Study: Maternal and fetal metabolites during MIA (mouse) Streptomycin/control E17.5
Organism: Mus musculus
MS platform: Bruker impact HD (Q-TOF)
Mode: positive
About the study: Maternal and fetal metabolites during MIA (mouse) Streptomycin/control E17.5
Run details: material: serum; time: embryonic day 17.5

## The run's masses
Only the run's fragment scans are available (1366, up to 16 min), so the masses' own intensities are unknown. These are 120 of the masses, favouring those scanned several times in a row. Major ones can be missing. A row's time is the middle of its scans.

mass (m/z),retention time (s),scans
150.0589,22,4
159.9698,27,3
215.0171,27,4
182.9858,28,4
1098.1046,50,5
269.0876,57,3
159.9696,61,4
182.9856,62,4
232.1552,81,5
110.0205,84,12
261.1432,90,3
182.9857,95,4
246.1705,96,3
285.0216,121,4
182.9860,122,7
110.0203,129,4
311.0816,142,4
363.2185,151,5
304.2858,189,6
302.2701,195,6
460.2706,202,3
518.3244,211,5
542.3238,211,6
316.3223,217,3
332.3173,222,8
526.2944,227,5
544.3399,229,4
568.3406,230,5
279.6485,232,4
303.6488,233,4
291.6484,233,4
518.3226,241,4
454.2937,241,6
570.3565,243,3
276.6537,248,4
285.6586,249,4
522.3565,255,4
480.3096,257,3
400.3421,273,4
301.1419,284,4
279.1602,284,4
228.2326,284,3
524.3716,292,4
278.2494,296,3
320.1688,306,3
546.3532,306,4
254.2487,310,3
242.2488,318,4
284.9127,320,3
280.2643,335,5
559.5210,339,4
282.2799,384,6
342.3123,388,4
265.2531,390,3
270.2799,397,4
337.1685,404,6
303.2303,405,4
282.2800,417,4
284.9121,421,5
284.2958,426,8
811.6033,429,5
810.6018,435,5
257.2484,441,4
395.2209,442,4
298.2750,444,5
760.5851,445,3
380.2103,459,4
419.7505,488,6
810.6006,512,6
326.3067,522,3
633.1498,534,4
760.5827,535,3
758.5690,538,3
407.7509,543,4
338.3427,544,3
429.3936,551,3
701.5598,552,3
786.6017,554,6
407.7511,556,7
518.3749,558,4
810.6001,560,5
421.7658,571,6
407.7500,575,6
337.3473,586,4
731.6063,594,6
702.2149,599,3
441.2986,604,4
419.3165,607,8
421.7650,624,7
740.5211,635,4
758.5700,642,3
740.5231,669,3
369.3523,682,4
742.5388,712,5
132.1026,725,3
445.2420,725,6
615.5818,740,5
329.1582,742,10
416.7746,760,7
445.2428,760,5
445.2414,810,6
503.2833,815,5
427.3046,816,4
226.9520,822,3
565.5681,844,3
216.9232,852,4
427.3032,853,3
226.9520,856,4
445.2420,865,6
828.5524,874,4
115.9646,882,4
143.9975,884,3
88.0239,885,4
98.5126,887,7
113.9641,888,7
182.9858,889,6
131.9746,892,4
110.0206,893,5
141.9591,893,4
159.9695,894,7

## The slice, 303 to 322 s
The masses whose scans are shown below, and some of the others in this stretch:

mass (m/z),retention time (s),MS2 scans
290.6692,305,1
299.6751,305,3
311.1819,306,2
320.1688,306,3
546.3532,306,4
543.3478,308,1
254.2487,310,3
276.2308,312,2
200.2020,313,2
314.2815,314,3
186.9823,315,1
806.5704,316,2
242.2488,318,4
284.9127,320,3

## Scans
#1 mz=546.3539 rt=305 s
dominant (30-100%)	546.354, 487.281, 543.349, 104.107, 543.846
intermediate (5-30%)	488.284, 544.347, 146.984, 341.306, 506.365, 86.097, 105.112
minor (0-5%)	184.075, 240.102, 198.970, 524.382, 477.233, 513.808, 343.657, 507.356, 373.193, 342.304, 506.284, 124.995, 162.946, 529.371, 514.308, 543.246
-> Probably LPC 18:0, C26H54NO7P, as [M+Na]+. (p = 0.85).
Assigned peaks:
  m/z 86.097 C5H12N+
  m/z 104.107 C5H14NO+
  m/z 146.984 C4H4O4P+
  m/z 341.306 C21H41O3+
  m/z 487.281 C23H45NaO7P+ (C3H9N lost)
  m/z 506.365 C26H53NO6P+ (HNaO lost)
  m/z 546.354 precursor

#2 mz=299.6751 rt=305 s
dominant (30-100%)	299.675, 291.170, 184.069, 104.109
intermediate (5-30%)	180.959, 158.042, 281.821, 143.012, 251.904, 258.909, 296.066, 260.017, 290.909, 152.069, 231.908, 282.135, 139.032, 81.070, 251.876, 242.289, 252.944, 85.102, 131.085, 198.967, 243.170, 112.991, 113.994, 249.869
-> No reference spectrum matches. No confident formula.

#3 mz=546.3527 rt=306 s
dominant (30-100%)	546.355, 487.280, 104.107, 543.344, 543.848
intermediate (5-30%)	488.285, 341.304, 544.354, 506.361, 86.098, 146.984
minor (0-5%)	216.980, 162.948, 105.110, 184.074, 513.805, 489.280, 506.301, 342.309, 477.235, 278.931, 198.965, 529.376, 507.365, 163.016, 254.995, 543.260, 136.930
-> Probably LPC 18:0, C26H54NO7P, as [M+Na]+. (p = 0.86).
Assigned peaks:
  m/z 86.098 C5H12N+
  m/z 104.107 C5H14NO+
  m/z 146.984 C4H4O4P+
  m/z 341.304 C21H41O3+
  m/z 487.280 C23H45NaO7P+ (C3H9N lost)
  m/z 546.355 precursor

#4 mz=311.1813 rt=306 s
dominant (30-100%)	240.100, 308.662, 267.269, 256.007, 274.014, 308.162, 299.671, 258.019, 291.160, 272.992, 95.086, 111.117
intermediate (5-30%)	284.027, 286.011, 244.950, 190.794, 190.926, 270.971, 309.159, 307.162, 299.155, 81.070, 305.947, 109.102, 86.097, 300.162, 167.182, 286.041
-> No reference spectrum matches. No confident formula.

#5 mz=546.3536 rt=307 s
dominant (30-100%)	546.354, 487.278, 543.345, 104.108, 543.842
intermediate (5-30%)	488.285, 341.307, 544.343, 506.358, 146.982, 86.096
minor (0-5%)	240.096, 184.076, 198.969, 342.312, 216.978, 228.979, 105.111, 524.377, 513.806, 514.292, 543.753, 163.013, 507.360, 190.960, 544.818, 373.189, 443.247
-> Probably LPC 18:0, C26H54NO7P, as [M+Na]+. (p = 0.86).
Assigned peaks:
  m/z 86.096 C5H12N+
  m/z 104.108 C5H14NO+
  m/z 146.982 C2H5NaO4P+
  m/z 184.076 C12H10NO+
  m/z 341.307 C21H41O3+
  m/z 487.278 C23H45NaO7P+ (C3H9N lost)
  m/z 546.354 precursor

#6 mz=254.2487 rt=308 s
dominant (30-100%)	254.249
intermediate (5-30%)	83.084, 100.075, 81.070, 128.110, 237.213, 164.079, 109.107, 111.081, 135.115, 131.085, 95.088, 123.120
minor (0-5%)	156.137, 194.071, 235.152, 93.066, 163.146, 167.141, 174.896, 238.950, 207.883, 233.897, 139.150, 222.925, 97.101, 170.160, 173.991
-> Ion C16H32NO+, likely [M+H]+ of C16H31NO; structure open.

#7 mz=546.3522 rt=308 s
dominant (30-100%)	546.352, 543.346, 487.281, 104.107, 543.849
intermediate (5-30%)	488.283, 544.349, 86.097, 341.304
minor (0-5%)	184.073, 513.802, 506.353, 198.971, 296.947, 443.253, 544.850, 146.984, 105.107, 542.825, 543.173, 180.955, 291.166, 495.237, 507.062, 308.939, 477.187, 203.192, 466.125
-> Ion formula C26H54NNaO7P+; adduct and structure open.

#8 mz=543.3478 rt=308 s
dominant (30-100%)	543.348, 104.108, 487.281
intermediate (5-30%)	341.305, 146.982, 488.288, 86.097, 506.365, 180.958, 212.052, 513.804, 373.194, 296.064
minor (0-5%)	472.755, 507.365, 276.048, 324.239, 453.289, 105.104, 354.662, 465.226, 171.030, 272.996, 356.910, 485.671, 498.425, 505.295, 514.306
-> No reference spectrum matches. No confident formula.

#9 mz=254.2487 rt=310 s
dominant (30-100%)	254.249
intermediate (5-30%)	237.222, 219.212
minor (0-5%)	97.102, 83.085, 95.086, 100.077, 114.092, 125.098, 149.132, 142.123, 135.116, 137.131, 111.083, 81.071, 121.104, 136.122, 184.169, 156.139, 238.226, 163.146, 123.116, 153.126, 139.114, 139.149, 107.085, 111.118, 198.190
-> Ion formula C16H32NO+; adduct and structure open. (p = 1.00). Likely class: Fatty Acyls.
Assigned peaks:
  m/z 81.071 C6H9+
  m/z 83.085 C6H11+
  m/z 95.086 C7H11+
  m/z 97.102 C7H13+
  m/z 100.077 C5H10NO+
  m/z 107.085 C8H11+
  m/z 111.118 C8H15+
  m/z 114.092 C6H12NO+
  m/z 123.116 C9H15+
  m/z 135.116 C10H15+
  m/z 139.149 C10H19+
  m/z 142.123 C8H16NO+
  m/z 156.139 C9H18NO+ (C7H14 lost)
  m/z 184.169 C11H22NO+ (C5H10 lost)
  m/z 219.212 C16H27+ (H2O + NH3 lost)
  m/z 237.222 C16H29O+ (NH3 lost)
  m/z 254.249 precursor

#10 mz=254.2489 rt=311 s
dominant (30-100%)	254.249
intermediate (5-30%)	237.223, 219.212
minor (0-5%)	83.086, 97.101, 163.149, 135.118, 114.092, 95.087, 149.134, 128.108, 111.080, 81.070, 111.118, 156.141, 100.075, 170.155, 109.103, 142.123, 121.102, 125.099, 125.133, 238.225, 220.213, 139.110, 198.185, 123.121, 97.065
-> Ion C16H32NO+, likely [M+H]+ of C16H31NO; structure open. (p = 0.89). Likely class: Fatty Acyls.
Assigned peaks:
  m/z 81.070 C6H9+
  m/z 83.086 C6H11+
  m/z 95.087 C7H11+
  m/z 97.065 C6H9O+
  m/z 97.101 C7H13+
  m/z 100.075 C5H10NO+
  m/z 111.080 C7H11O+
  m/z 111.118 C8H15+
  m/z 114.092 C6H12NO+
  m/z 121.102 C9H13+
  m/z 125.133 C9H17+
  m/z 128.108 C7H14NO+
  m/z 135.118 C10H15+
  m/z 142.123 C8H16NO+
  m/z 170.155 C10H20NO+ (C6H12 lost)
  m/z 198.185 C12H24NO+ (C4H8 lost)
  m/z 219.212 C16H27+ (H2O + NH3 lost)
  m/z 237.223 C16H29O+ (NH3 lost)
  m/z 254.249 precursor

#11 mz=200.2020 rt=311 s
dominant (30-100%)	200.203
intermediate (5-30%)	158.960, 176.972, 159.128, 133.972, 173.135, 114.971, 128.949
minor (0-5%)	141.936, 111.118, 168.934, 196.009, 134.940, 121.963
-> Tentative composition C12H26NO+. A better scan would help confirm this.

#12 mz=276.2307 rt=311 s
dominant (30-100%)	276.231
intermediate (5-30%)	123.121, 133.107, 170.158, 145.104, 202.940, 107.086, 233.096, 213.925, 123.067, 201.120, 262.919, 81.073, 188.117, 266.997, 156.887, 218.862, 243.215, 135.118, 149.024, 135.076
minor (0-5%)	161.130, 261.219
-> Elutes with scan 6, and the two masses fit one molecule, C16H31NO, as [M+H]+ there and [M+Na]+ here. So this ion is probably C16H31NNaO+.

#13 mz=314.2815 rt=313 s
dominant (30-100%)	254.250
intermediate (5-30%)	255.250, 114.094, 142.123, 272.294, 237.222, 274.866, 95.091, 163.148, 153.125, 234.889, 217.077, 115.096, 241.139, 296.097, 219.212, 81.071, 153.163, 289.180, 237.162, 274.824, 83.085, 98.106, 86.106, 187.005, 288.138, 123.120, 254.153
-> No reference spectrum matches. No confident formula.

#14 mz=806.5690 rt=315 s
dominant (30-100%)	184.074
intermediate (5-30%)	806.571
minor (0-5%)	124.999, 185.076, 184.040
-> Fragments are those of a phosphatidylcholine. Mass fits PC 38:6, C46H80NO8P, as [M+H]+. Only the total of carbons and double bonds is known.
Assigned peaks:
  m/z 124.999 C2H6O4P+
  m/z 184.074 C5H15NO4P+
  m/z 806.571 precursor

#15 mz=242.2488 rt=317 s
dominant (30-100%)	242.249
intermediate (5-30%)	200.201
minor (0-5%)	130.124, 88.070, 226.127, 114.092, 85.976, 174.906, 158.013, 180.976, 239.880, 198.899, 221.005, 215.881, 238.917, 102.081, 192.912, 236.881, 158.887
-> Tentative composition C15H32NO+. (p = 0.79).
Assigned peaks:
  m/z 114.092 C6H12NO+
  m/z 130.124 C7H16NO+
  m/z 200.201 C12H26NO+ (C3H6 lost)
  m/z 242.249 precursor
Candidates for C15H31NO [M+H]+, with the chance of each:
  0.11 N-propyldodecanamide, CCCCCCCCCCCC(=O)NCCC
  0.08 N-tridecylacetamide, CCCCCCCCCCCCCNC(C)=O
  0.07 10-methyl-N-propan-2-ylundecanamide, CC(C)CCCCCCCCC(=O)NC(C)C
  0.06 N-(propan-2-yl)dodecanamide, CCCCCCCCCCCC(=O)NC(C)C
  0.68 something else

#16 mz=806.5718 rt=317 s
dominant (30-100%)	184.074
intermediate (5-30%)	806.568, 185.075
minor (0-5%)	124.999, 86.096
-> Fragments are those of a phosphatidylcholine. Mass fits PC 38:6, C46H80NO8P, as [M+H]+. Sum composition; the individual chains are not resolved.
Assigned peaks:
  m/z 86.096 C5H12N+
  m/z 184.074 C5H15NO4P+
  m/z 806.568 precursor

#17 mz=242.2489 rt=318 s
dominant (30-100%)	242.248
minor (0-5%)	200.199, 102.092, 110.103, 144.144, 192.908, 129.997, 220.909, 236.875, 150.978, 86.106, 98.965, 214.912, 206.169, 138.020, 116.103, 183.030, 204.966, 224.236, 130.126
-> Ion formula C15H32NO+; adduct and structure open.

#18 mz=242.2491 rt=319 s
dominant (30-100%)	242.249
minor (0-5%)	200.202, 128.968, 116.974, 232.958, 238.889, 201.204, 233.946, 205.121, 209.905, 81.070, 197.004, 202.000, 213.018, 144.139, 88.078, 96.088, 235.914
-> Ion C15H32NO+, likely [M+H]+ of C15H31NO; structure open.

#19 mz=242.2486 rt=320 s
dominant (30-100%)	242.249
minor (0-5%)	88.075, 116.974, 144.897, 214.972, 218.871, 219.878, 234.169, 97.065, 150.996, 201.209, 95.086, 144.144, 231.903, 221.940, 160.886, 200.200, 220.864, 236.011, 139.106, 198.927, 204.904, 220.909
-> Ion formula C15H32NO+; adduct and structure open. A better scan would help confirm this.

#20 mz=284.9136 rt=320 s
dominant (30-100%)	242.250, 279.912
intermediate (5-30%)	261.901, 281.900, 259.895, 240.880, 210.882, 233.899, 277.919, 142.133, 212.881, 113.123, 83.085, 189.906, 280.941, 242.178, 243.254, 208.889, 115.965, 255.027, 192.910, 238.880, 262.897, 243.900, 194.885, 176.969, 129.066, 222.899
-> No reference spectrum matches. No confident formula.

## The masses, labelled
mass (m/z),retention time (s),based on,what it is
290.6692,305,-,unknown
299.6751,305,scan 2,unknown
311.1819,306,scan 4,unknown
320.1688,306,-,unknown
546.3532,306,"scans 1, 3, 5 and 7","likely LPC 18:0, C26H54NO7P [M+Na]+"
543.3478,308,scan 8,unknown
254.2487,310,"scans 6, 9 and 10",probably C16H31NO [M+H]+
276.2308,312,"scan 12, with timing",probably [M+Na]+ of the molecule that gives 254.2487 (C16H31NO)
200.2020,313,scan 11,tentatively C12H26NO+
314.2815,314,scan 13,unknown
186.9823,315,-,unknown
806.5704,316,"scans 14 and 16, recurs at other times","PC 38:6, C46H80NO8P [M+H]+ (perhaps background, or a peak's tail)"
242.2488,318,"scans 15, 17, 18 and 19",probably C15H31NO [M+H]+
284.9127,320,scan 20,unknown

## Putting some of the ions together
- At 310 s, 2 masses probably come from one molecule, C16H31NO: 254.2487 [M+H]+ and 276.2308 [M+Na]+.